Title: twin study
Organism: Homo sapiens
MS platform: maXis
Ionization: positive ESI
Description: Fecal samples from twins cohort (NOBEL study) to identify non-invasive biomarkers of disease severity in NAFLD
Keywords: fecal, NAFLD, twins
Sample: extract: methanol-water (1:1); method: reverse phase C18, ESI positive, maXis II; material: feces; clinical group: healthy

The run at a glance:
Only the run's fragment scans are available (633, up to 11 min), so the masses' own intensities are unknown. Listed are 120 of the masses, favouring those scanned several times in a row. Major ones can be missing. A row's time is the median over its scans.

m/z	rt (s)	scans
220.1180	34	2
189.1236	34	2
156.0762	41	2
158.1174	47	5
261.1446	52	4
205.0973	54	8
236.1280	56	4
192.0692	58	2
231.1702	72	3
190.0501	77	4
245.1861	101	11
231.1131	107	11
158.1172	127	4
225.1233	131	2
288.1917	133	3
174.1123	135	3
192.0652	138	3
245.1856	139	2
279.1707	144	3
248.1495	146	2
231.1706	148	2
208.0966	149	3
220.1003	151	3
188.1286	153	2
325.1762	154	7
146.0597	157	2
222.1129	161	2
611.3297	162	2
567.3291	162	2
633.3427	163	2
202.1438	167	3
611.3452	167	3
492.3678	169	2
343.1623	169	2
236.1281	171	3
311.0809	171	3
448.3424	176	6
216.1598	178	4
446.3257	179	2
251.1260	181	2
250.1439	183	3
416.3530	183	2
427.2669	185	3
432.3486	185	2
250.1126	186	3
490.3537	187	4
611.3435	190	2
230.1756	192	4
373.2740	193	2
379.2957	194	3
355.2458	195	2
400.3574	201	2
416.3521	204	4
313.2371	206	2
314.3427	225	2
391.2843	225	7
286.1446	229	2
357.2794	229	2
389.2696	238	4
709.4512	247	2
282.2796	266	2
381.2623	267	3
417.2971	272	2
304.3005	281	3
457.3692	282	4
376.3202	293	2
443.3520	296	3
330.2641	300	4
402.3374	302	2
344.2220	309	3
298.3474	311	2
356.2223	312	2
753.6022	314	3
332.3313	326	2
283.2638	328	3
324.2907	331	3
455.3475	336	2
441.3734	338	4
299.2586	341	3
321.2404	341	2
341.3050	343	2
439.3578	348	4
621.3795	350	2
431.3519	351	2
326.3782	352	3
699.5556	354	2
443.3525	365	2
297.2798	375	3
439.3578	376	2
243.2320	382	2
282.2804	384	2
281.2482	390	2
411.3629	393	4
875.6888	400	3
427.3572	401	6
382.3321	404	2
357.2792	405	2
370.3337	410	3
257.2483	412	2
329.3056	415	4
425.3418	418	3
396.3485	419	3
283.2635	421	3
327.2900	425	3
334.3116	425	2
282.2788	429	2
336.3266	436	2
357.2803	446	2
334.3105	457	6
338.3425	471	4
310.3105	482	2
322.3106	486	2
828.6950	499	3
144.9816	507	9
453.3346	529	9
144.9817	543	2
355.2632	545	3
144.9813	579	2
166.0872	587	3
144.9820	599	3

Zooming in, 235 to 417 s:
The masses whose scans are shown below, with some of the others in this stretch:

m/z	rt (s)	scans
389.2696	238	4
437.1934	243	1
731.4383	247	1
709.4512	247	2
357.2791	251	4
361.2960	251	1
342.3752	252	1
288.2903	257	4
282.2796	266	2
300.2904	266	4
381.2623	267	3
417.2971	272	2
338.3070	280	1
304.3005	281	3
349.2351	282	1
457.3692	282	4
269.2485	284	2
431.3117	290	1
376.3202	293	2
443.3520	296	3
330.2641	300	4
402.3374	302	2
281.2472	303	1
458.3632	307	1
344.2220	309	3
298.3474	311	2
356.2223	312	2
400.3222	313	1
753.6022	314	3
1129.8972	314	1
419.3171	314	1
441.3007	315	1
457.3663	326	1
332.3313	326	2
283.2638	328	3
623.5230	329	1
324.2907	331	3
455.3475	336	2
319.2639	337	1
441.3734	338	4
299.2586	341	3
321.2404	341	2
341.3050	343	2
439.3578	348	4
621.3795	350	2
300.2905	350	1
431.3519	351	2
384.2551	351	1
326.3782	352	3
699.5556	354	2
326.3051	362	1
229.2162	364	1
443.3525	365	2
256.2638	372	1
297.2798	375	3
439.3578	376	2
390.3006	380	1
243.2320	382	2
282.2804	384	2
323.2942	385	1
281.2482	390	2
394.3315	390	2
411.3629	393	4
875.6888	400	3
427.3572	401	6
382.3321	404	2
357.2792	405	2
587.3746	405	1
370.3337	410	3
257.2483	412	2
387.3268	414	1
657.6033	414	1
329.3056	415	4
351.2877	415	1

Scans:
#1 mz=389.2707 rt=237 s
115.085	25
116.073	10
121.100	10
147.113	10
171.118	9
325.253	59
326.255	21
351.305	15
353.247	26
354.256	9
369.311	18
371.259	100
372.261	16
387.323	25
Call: Mass differences fit H2O to 371.259, 2 H2O to 353.247, CH2O2 + H2O to 325.253. Composition C24H37O4+; not identified further. A better scan would help confirm this.

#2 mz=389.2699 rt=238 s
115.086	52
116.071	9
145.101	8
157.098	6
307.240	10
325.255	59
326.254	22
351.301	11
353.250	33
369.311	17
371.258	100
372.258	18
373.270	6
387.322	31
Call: Mass differences fit H2O to 371.258. Composition C24H37O4+; not identified further. A better scan would help confirm this.

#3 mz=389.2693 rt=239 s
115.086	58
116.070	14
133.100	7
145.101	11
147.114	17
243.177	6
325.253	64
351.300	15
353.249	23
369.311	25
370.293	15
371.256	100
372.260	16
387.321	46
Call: Mass differences fit H2O to 371.256, CH2O2 + H2O to 325.253. Fragment formulas: 371.256 C24H35O3+, 145.101 C11H13+, 133.100 C10H13+. Best ion formula, uncertain: C24H37O4+.

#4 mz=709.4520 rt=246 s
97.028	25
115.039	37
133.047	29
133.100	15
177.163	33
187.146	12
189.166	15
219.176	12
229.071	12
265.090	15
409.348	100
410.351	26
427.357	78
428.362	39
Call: Fragments with one fitting formula: 115.039 C5H7O3+. No formula scored well. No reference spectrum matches.

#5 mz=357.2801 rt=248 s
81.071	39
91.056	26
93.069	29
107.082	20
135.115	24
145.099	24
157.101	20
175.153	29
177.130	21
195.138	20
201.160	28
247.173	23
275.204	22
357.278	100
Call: Fragments: 195.138 C12H19O2+, 157.101 C12H13+, 93.069 C7H9+, 81.071 C6H9+. Best ion formula, uncertain: C24H37O2+. Much of the strong signal is not assigned to this ion.

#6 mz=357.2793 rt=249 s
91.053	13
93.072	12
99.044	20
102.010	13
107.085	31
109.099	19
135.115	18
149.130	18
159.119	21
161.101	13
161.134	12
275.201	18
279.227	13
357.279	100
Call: Assigned product ions: 107.085 C8H11+, 99.044 C5H7O2+. Best ion formula, uncertain: C24H37O2+.

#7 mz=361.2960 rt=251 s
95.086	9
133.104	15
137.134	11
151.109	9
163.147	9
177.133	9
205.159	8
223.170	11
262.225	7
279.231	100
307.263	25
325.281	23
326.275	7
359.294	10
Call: Mass differences fit 3 H2O to 307.263. Fragments with one fitting formula: 95.086 C7H11+. Candidate ion formulas, none certain: C20H41O5+, score 0.20. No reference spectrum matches.

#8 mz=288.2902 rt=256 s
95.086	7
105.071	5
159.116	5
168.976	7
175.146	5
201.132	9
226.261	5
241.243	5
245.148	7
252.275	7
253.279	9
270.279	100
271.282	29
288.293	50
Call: Mass differences fit H2O to 270.279. Candidate ion formulas, none certain: C17H38NO2+, score 0.70. If right, neutral C17H37NO2, [M+H]+. Assuming C17H38NO2+: fragment formulas: 270.279 C17H36NO+, 95.086 C7H11+. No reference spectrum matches.

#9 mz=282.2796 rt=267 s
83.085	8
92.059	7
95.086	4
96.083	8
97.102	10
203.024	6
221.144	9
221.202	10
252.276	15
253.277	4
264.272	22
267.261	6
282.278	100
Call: Peaks explained: 95.086 C7H11+, 83.085 C6H11+. Best ion formula, uncertain: C18H36NO+.

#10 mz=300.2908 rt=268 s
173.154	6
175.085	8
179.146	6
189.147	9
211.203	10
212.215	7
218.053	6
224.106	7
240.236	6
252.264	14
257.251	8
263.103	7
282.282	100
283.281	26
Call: Composition C18H38NO2+; not identified further.

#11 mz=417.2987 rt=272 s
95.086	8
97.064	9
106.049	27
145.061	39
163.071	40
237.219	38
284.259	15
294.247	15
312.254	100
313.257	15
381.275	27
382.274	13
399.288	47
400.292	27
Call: Fragments: 312.254 C18H34NO3+, 163.071 C5H11N2O4+, 145.061 C5H9N2O3+. C21H41N2O6+; most likely C21H40N2O6 as [M+H]+. No structure assigned. Likely class: Carboxylic acids and derivatives.
Candidates for C21H40N2O6 [M+H]+, with the chance of each: CCCCCCCCCCCCCC(O)CC(=O)NCC(=O)NC(CO)C(=O)O (in silico), p=0.20; CC(C)CCCCCCCCCCC(O)CC(=O)NCC(=O)NC(CO)C(=O)O (in silico), p=0.04; something else, p=0.76

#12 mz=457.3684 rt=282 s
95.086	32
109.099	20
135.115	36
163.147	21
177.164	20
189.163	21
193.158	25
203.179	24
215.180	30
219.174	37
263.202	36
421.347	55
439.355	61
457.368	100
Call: Peaks explained: 439.355 C30H47O2+, 421.347 C30H45O+. Composition C30H49O3+; not identified further.

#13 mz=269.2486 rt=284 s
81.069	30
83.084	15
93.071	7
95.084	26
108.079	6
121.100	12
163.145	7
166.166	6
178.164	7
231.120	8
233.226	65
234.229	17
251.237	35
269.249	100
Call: Mass differences fit H2O to 251.237, 2 H2O to 233.226. Candidate ion formulas, none certain: C17H33O2+, score 0.75. Assuming C17H33O2+: peaks explained: 251.237 C17H31O+, 233.226 C17H29+, 121.100 C9H13+, 95.084 C7H11+, 81.069 C6H9+. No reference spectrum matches.

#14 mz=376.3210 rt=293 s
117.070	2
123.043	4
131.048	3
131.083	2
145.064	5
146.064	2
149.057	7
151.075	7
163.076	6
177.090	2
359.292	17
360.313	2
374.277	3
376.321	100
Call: Assigned ions: 359.292 C24H39O2+, 151.075 C9H11O2+. Composition C24H42NO2+; not identified further.

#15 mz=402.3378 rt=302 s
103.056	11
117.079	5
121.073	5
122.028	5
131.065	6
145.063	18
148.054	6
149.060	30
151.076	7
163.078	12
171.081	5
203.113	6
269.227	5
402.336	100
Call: Composition C26H44NO2+; not identified further. A better scan would help confirm this.

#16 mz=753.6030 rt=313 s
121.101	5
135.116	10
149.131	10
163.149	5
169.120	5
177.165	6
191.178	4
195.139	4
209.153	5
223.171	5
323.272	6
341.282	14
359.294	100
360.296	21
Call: Assigned ions: 359.294 C24H39O2+, 341.282 C24H37O+, 149.131 C11H17+, 135.116 C10H15+. Composition C48H81O6+; not identified further. Likely class: Steroids and steroid derivatives.

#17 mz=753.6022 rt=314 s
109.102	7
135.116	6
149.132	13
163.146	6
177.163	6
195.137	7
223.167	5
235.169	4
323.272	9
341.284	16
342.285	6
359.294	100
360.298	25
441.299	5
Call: Assigned ions: 359.294 C24H39O2+, 341.284 C24H37O+, 323.272 C24H35+, 195.137 C12H19O2+, 149.132 C11H17+, 135.116 C10H15+. Composition C48H81O6+; not identified further. Likely class: Steroids and steroid derivatives.

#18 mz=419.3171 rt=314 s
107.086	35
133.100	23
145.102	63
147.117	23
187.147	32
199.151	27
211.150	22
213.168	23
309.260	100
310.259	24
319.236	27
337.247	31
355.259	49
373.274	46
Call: Mass differences fit C2H6O to 373.274. Assigned product ions: 373.274 C24H37O3+, 145.102 C11H13+. Best ion formula, uncertain: C26H43O4+.

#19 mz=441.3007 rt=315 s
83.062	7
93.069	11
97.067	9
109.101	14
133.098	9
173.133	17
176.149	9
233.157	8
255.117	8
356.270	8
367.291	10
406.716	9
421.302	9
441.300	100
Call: Fragment formulas: 173.133 C13H17+, 109.101 C8H13+, 93.069 C7H9+. Best ion formula, uncertain: C28H41O4+.

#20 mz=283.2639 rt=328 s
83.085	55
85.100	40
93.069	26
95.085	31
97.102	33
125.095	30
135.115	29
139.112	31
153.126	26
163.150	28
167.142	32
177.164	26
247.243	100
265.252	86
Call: Fragments: 265.252 C18H33O+, 247.243 C18H31+, 167.142 C11H19O+, 97.102 C7H13+, 95.085 C7H11+, 83.085 C6H11+. Composition C18H35O2+; not identified further.

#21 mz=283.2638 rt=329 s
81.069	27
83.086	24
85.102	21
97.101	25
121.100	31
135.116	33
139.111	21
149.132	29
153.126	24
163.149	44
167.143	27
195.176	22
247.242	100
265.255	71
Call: Fragments: 247.242 C18H31+, 135.116 C10H15+. Composition C18H35O2+; not identified further.

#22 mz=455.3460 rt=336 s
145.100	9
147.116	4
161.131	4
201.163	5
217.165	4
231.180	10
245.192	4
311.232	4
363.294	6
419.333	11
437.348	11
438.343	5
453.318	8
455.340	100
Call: Fragments with one fitting formula: 147.116 C11H15+, 145.100 C11H13+. No formula scored well. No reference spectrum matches.

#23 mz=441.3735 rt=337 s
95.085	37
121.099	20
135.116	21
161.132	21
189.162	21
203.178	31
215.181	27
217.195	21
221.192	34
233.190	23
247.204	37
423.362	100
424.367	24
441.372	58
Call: Assigned ions: 423.362 C30H47O+, 247.204 C17H27O+, 233.190 C16H25O+, 217.195 C16H25+, 135.116 C10H15+, 95.085 C7H11+. Composition C30H49O2+; not identified further. Likely class: Prenol lipids.

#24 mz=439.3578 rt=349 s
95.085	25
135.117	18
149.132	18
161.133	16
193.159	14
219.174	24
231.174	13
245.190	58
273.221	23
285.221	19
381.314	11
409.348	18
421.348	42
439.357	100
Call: Assigned product ions: 421.348 C30H45O+, 245.190 C17H25O+. Composition C30H47O2+; not identified further.

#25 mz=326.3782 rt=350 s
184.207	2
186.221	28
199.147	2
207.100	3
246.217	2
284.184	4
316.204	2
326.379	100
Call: [M]+ of C22H48N; a weak lead is Didecyl-dimethylammonium, CCCCCCCCCC[N+](C)(C)CCCCCCCCCC or something close to it. Likely class: Organonitrogen compounds.

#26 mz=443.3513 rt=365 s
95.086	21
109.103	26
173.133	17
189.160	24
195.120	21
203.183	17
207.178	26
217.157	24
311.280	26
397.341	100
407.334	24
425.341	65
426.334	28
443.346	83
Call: Mass differences fit H2O to 425.341. Fragments with one fitting formula: 95.086 C7H11+. No formula scored well. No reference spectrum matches.

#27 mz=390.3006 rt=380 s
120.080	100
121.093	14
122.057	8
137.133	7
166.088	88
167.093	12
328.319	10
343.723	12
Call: Fragments with one fitting formula: 137.133 C10H17+, 120.080 C8H10N+. Commonly read as 120.080 (phenylalanine immonium), though other structures fit. No formula scored well. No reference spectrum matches.

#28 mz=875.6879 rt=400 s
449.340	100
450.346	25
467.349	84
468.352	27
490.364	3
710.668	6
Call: C58H92NaO4+; most likely C29H46O2 as [2M+Na]+. No structure assigned. Another ion of the same compound would help confirm this.

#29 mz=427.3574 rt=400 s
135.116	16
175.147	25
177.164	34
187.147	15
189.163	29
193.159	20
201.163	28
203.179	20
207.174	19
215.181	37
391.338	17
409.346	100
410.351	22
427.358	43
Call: Elutes with scan 28, and the two masses fit one molecule, C29H46O2, as [2M+Na]+ there and [M+H]+ here. That would make the ion C29H47O2+.

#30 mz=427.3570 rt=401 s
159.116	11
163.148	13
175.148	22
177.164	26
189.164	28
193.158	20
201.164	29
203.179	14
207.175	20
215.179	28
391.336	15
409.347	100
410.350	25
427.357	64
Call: Appears at about the same time as scan 28, and the two masses fit one molecule, C29H46O2, as [2M+Na]+ there and [M+H]+ here. That would make the ion C29H47O2+.

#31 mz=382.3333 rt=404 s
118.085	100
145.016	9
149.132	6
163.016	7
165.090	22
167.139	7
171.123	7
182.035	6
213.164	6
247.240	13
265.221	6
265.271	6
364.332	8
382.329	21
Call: A weak lead: FA 18:1 amide of valine, C23H43NO3, [M+H]+. A better scan would help confirm this.

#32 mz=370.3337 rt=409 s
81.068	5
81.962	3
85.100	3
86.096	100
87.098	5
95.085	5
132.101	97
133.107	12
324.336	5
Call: Peaks explained: 132.101 C6H14NO2+, 86.096 C5H12N+. C22H44NO3+; most likely C22H43NO3 as [M+H]+. No structure assigned. Likely class: Carboxylic acids and derivatives.
Candidates for C22H43NO3 [M+H]+, with the chance of each: Leu-C16:0, CCCCCCCCCCCCCCCC(=O)NC(CC(C)C)C(=O)O, p=0.39; N-Palmitoyl isoleucine, CCCCCCCCCCCCCCCC(=O)NC(C(=O)O)C(C)CC, p=0.15; something else, p=0.46

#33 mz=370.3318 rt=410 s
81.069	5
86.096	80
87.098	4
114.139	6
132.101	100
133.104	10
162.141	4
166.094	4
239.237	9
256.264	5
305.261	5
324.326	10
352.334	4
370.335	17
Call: Fragments: 324.326 C21H42NO+, 132.101 C6H14NO2+, 86.096 C5H12N+. C22H44NO3+; most likely C22H43NO3 as [M+H]+. No structure assigned.

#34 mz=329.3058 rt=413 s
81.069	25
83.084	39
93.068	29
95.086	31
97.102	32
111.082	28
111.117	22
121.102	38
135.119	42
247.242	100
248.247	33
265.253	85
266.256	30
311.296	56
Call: Peaks explained: 265.253 C18H33O+, 247.242 C18H31+, 121.102 C9H13+. C20H41O3+; most likely C20H40O3 as [M+H]+. No structure assigned. Likely class: Fatty Acyls.
Candidates for C20H40O3 [M+H]+, with the chance of each: ethyl 12-hydroxyoctadecanoate, CCCCCCC(O)CCCCCCCCCCC(=O)OCC, p=0.09; ethyl 10-hydroxyoctadecanoate, CCCCCCCCC(O)CCCCCCCCC(=O)OCC, p=0.07; ethyl 9-hydroxyoctadecanoate, CCCCCCCCCC(O)CCCCCCCC(=O)OCC, p=0.06; something else, p=0.78

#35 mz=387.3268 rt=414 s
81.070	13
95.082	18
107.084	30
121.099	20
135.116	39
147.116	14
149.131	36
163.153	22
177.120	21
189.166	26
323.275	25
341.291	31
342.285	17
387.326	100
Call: Assigned ions: 149.131 C11H17+, 135.116 C10H15+. Best ion formula, uncertain: C26H43O2+.

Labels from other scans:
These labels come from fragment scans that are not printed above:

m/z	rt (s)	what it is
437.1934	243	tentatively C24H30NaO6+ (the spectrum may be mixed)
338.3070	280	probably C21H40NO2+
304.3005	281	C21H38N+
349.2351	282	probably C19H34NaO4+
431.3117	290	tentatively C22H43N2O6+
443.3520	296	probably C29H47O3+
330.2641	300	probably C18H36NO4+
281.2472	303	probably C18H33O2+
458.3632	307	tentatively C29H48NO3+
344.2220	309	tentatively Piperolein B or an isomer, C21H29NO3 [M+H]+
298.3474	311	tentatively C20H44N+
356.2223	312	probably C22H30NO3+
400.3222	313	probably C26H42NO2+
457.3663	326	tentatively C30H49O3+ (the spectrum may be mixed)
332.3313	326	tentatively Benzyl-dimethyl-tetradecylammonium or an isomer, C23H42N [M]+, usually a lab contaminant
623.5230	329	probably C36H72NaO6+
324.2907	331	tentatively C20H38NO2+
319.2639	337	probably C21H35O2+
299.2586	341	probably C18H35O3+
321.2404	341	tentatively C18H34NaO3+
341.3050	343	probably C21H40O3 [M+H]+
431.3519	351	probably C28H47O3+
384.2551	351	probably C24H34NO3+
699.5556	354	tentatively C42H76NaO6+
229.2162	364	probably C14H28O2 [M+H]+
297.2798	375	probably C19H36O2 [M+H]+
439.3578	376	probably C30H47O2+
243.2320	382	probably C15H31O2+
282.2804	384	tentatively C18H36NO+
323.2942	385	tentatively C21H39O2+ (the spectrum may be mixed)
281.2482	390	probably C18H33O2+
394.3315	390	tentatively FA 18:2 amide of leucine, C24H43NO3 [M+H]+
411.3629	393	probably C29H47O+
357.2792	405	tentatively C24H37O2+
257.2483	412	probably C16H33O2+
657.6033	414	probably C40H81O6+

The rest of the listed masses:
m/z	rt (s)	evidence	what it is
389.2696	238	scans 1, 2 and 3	probably C24H37O4+
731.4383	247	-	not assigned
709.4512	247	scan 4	not assigned
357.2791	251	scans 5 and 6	tentatively C24H37O2+ (the spectrum may be mixed)
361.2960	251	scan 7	not assigned
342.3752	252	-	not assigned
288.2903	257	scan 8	not assigned
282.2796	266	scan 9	tentatively C18H36NO+
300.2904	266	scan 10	probably C18H38NO2+
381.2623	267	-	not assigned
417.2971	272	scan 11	probably C21H40N2O6 [M+H]+
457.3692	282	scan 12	C30H49O3+
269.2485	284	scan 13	not assigned
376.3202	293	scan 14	C24H42NO2+
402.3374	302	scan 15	probably C26H44NO2+
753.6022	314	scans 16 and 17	C48H81O6+
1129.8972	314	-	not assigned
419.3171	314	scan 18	tentatively C26H43O4+
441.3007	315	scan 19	tentatively C28H41O4+
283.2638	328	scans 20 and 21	C18H35O2+
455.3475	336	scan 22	not assigned
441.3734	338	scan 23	C30H49O2+
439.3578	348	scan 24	C30H47O2+
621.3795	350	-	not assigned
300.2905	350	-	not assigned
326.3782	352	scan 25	tentatively Didecyl-dimethylammonium or an isomer, C22H48N [M]+, usually a lab contaminant
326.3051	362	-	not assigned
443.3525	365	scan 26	not assigned
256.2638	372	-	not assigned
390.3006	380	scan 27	not assigned
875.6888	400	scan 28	probably C29H46O2 [2M+Na]+
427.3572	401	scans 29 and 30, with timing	probably [M+H]+ of the molecule that gives 875.6888 (C29H46O2)
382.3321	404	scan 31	tentatively FA 18:1 amide of valine, C23H43NO3 [M+H]+
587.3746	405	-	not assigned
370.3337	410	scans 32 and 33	probably C22H43NO3 [M+H]+
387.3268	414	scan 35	tentatively C26H43O2+
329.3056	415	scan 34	probably C20H40O3 [M+H]+
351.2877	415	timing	probably [M+Na]+ of the molecule that gives 329.3056 (C20H40O3)

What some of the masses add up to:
- At 400 s, 2 masses probably come from one molecule, C29H46O2: 875.6888 [2M+Na]+ and 427.3572 [M+H]+.
- At 415 s, 2 masses probably come from one molecule, C20H40O3: 329.3056 [M+H]+ and 351.2877 [M+Na]+.